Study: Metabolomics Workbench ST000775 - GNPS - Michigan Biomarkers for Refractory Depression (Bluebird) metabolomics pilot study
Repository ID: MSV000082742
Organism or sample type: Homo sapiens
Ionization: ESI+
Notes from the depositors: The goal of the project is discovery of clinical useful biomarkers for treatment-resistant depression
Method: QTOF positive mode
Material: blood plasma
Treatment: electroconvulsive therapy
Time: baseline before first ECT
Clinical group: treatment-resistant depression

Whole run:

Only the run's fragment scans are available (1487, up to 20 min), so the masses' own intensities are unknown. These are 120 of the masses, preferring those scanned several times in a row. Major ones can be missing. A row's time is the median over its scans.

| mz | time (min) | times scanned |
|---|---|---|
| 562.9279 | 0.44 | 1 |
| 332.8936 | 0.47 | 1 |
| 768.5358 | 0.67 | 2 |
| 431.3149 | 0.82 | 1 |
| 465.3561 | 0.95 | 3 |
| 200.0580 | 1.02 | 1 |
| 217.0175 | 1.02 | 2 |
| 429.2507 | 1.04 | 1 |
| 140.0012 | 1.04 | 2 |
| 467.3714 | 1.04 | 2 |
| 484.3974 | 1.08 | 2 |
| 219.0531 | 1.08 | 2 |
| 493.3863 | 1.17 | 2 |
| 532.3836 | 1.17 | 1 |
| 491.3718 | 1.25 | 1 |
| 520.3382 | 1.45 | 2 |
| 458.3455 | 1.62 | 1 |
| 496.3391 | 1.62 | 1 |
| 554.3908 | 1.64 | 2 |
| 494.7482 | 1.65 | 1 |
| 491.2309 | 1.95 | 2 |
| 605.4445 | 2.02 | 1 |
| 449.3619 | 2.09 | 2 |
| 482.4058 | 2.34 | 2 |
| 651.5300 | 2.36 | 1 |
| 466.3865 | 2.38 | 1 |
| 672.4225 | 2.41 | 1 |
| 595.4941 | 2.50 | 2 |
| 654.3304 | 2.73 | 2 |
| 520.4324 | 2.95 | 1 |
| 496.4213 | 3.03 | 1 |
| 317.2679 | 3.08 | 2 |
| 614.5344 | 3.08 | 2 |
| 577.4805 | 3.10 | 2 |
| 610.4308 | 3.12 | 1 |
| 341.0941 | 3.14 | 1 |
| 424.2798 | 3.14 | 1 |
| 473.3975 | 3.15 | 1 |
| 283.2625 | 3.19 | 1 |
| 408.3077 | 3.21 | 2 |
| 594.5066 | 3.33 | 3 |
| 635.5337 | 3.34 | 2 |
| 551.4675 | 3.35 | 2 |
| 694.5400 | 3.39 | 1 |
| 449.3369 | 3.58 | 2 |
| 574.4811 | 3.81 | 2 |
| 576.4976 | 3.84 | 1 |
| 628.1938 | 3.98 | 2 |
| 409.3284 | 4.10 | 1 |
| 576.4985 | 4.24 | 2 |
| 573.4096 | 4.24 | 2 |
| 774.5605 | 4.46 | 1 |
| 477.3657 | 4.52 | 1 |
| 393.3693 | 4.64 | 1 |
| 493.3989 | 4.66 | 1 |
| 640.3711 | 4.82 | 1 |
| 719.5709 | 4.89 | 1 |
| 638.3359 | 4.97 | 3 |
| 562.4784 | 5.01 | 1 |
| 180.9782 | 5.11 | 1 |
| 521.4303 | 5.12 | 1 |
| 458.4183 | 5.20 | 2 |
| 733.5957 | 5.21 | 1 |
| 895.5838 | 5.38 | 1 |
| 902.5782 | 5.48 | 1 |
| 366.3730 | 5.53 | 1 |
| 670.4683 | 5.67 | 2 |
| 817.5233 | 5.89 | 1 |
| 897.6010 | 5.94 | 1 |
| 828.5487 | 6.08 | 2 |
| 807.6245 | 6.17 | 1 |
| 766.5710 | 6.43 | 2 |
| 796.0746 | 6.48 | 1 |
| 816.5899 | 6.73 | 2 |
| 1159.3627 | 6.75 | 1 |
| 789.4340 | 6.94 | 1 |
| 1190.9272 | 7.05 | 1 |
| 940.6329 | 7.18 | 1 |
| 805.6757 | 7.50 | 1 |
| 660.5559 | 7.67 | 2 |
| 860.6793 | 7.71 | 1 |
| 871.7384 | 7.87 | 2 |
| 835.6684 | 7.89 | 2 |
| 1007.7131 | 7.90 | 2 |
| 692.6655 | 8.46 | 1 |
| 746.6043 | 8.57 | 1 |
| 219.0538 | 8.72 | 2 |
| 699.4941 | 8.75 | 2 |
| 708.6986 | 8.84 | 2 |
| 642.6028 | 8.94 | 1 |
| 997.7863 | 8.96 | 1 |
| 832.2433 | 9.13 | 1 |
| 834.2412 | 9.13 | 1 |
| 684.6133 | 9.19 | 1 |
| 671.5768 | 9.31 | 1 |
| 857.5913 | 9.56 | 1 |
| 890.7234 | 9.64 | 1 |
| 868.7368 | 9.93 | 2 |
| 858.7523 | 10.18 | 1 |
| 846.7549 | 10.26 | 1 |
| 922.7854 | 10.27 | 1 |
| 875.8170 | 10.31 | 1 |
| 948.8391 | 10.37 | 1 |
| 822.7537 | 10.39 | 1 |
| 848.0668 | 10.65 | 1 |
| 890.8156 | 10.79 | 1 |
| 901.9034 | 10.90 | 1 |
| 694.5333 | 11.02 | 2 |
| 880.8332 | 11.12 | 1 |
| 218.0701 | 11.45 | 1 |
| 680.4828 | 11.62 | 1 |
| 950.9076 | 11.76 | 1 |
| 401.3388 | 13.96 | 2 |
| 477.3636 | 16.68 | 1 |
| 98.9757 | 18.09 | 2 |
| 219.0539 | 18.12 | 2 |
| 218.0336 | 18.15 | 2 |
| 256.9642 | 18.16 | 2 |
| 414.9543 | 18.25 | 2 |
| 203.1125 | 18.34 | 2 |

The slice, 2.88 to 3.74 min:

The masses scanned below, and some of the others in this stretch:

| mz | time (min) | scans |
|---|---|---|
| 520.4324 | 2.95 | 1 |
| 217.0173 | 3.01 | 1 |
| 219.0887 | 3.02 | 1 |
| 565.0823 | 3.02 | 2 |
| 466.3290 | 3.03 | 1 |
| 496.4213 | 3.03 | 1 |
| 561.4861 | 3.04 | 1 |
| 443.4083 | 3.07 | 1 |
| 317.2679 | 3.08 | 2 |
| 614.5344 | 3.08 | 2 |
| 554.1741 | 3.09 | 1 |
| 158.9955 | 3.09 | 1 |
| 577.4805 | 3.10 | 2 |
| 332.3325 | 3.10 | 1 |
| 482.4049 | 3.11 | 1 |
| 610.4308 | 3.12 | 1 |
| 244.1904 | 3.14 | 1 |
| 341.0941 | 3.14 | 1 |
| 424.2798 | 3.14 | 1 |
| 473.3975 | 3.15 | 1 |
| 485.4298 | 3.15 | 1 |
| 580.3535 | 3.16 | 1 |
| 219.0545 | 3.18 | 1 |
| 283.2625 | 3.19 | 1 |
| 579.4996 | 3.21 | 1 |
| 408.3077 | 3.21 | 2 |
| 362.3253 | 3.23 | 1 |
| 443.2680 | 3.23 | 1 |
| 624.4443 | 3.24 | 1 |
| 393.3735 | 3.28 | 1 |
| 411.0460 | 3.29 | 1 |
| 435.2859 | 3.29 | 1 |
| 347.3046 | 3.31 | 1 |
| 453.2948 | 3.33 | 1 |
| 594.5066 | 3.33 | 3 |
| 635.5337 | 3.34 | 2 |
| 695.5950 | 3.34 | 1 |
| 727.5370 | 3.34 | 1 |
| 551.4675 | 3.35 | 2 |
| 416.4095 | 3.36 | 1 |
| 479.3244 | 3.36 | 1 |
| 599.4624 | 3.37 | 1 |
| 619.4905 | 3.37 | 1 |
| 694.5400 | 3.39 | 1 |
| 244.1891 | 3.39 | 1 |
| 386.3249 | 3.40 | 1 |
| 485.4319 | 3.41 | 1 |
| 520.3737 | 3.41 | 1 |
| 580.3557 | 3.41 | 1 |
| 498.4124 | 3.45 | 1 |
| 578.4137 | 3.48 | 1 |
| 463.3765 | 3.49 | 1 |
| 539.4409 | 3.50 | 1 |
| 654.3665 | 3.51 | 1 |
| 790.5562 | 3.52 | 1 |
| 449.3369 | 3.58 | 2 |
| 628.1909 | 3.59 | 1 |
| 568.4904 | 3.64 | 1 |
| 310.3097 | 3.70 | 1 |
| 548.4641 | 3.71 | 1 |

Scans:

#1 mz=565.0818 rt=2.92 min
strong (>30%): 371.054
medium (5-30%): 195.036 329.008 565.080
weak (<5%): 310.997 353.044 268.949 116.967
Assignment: Ranked ion formulas (unconfirmed): C27H22N2O8PS+, score 0.11. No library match.

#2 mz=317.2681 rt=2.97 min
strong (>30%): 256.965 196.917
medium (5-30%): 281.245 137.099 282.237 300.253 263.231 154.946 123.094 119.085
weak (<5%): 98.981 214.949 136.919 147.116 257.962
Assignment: Ion C18H37O4+, likely [M+H]+ of C18H36O4; structure open. Much of the strong signal is not assigned to this ion.

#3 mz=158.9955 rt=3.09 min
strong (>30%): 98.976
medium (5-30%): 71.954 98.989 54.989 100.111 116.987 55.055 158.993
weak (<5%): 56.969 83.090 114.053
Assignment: Likely inorganic or metal-containing ion.

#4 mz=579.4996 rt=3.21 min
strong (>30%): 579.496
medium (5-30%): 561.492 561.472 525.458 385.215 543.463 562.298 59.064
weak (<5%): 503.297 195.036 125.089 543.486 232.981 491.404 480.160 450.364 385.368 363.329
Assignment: Ion formula probably C36H67O5+.

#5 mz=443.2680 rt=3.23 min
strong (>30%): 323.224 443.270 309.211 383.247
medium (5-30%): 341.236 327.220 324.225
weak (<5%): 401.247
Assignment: Losses from the precursor: C2H4O2 to 383.247. Ranked ion formulas (unconfirmed): C29H35N2O2+, score 0.40. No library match.

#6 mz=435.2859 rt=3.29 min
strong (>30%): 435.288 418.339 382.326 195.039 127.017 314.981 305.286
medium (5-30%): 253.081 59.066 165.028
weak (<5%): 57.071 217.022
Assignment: Ion formula probably C22H44O6P+. Another ion of the same compound would help confirm this.

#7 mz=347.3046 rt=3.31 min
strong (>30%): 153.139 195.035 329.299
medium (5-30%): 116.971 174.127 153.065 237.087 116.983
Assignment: Ion formula probably C20H44O2P+. This scan alone may not settle the call.

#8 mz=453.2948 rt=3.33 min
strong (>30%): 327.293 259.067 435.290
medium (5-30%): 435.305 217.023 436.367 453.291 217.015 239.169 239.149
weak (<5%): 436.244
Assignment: Ion C22H46O7P+, likely [M+H]+ of C22H45O7P; structure open.

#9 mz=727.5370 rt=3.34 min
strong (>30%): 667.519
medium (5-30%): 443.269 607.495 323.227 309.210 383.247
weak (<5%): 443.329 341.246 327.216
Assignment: Losses from the precursor: C2H4O2 to 667.519. Ranked ion formulas (unconfirmed): C40H76N2O7P+, score 0.18. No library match.

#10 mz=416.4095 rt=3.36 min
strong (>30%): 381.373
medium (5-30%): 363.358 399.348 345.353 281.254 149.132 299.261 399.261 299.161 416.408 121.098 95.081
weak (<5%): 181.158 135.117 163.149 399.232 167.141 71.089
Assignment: Losses from the precursor: H2O + NH3 to 381.373. Ranked ion formulas (unconfirmed): C25H54NO3+, score 0.26. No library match.

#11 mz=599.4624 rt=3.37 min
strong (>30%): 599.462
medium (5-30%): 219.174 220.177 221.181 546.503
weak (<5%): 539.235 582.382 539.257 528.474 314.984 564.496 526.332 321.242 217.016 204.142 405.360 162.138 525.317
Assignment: Ion formula probably C36H64NaO5+. Another ion of the same compound would help confirm this.

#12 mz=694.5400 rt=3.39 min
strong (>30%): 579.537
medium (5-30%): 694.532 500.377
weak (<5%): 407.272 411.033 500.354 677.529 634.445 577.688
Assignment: Ranked ion formulas (unconfirmed): C44H72NO5+, score 0.20. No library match.

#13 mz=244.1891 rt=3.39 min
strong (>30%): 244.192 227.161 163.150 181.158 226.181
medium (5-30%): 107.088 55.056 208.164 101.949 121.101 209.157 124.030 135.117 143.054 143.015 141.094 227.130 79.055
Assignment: Ion formula C13H26NO3+; adduct and structure open. This scan alone may not settle the call.

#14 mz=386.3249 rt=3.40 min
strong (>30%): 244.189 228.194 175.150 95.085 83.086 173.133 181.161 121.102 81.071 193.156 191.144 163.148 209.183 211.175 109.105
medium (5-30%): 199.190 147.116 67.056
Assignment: Small ions: 173.133 C13H17+, 121.102 C9H13+, 95.085 C7H11+, 83.086 C6H11+, 81.071 C6H9+. No formula scored well. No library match.

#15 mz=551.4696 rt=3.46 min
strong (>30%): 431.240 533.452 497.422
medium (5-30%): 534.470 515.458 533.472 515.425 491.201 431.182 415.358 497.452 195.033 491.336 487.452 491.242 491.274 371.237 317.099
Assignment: No formula scored well. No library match.

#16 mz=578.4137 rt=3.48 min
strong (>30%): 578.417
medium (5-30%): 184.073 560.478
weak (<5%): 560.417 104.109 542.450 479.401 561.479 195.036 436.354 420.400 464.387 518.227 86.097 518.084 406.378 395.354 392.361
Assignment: Ion C30H61NO7P+, likely [M+H]+ of C30H60NO7P; structure open.

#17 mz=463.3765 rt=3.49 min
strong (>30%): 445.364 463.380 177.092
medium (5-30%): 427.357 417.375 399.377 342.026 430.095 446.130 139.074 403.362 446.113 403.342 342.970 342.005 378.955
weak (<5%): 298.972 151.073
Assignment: Ion formula probably C29H51O4+. This scan alone may not settle the call.

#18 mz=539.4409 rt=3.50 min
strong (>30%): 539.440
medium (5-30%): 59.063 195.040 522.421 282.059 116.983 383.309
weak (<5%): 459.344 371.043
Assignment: Ion formula C31H59N2O5+; adduct and structure open. Another ion of the same compound would help confirm this.

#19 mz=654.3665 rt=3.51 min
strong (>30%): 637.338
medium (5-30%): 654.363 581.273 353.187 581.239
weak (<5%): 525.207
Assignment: Ranked ion formulas (unconfirmed): C40H49FN3O4+, score 0.09. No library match.

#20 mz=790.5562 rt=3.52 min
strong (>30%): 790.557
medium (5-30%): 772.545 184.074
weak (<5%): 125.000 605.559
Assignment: Ion formula probably C42H81NO10P+. This scan alone may not settle the call.

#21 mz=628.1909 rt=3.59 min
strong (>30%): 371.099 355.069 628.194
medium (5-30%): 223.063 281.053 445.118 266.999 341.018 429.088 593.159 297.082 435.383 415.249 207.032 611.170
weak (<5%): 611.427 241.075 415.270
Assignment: Losses from the precursor: H2O + NH3 to 593.159. No formula scored well. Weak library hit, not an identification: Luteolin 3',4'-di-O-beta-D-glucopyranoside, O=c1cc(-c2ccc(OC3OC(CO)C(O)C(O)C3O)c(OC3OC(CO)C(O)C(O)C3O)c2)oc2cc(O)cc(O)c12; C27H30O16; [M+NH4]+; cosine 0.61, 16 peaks.

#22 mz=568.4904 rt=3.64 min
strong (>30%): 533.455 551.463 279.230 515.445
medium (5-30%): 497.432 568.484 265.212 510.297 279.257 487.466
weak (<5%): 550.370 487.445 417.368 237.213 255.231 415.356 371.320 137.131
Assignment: Losses from the precursor: H2O + NH3 to 533.455. Ranked ion formulas (unconfirmed): C32H67NNaO5+, score 0.11. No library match.

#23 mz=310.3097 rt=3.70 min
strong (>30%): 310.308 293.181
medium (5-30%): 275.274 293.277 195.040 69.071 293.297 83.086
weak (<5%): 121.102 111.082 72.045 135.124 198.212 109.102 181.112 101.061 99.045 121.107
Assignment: Losses from the precursor: H2O + NH3 to 275.274. Small ions: 111.082 C7H11O+, 109.102 C8H13+, 101.061 C5H9O2+, 83.086 C6H11+, 72.045 C3H6NO+, 69.071 C5H9+. No formula scored well. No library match.

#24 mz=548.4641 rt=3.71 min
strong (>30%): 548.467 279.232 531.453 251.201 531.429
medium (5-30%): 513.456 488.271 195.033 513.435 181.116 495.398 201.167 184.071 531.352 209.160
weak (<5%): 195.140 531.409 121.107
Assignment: Ion formula probably C34H62NO4+. This scan alone may not settle the call.
Annotated peaks:
  548.467 C34H62NO4+ precursor
  513.456 C34H59NO2+•
  513.435 C34H57O3+ (loss of H2O + NH3)
  279.232 C18H31O2+
  251.201 C16H27O2+

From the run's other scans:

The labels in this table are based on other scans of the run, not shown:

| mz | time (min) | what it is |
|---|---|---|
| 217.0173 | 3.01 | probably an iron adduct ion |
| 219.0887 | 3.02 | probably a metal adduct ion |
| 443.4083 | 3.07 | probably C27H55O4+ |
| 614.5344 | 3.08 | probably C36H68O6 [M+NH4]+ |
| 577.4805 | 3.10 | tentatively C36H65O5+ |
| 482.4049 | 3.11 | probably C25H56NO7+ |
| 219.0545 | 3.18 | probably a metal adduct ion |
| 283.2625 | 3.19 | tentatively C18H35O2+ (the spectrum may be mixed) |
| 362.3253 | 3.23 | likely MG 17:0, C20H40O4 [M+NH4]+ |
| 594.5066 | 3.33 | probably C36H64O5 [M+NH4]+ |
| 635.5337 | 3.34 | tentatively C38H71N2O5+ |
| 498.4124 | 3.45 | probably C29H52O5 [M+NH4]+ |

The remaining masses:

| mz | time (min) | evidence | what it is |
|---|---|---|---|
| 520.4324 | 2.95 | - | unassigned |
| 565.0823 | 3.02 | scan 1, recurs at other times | unassigned (perhaps background, or a peak's tail) |
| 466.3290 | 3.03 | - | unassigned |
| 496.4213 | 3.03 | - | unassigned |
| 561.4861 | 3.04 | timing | probably [M+H-2H2O]+ of the molecule that gives 614.5344 (C36H68O6) |
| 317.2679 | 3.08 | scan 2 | probably C18H36O4 [M+H]+ (the spectrum may be mixed) |
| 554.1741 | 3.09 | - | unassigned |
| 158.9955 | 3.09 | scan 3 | probably an inorganic or metal-containing ion |
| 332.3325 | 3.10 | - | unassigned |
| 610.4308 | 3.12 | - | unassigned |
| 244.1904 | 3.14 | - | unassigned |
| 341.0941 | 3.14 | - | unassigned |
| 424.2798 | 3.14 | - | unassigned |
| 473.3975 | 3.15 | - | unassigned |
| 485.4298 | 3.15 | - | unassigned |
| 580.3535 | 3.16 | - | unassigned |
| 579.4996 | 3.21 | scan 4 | tentatively C36H67O5+ |
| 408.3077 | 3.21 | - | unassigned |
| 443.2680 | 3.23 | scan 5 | unassigned |
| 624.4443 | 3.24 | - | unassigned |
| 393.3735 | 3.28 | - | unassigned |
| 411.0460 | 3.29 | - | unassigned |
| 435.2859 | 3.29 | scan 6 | tentatively C22H44O6P+ |
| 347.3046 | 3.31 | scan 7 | tentatively C20H44O2P+ |
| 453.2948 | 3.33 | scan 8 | probably C22H45O7P [M+H]+ |
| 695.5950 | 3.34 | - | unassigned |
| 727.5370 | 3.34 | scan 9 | unassigned |
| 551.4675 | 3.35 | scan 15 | unassigned |
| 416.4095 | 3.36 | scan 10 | unassigned |
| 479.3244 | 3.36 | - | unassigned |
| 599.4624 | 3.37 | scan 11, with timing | probably [M+Na]+ of the molecule that gives 594.5066 (C36H64O5) |
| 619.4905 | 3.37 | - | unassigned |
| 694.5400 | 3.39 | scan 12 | unassigned |
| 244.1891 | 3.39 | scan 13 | probably C13H26NO3+ |
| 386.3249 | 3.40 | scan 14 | unassigned |
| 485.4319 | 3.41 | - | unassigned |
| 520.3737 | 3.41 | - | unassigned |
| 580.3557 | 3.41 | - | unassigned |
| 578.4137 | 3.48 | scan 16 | probably C30H60NO7P [M+H]+ |
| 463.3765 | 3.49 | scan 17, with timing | probably [M+H-H2O]+ of the molecule that gives 498.4124 (C29H52O5) |
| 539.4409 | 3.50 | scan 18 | probably C31H59N2O5+ |
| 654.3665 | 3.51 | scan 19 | unassigned |
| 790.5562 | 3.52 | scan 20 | tentatively C42H81NO10P+ |
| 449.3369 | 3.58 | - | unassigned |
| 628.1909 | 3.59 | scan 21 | unassigned |
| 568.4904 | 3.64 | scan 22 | unassigned |
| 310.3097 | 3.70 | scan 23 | unassigned |
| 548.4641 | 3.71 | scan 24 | tentatively C34H62NO4+ |

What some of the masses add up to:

- At 3.08 min, 2 masses probably come from one molecule, C36H68O6: 614.5344 [M+NH4]+ and 561.4861 [M+H-2H2O]+.
- At 3.33 min, 2 masses probably come from one molecule, C36H64O5: 594.5066 [M+NH4]+ and 599.4624 [M+Na]+.
- At 3.45 min, 2 masses probably come from one molecule, C29H52O5: 498.4124 [M+NH4]+ and 463.3765 [M+H-H2O]+.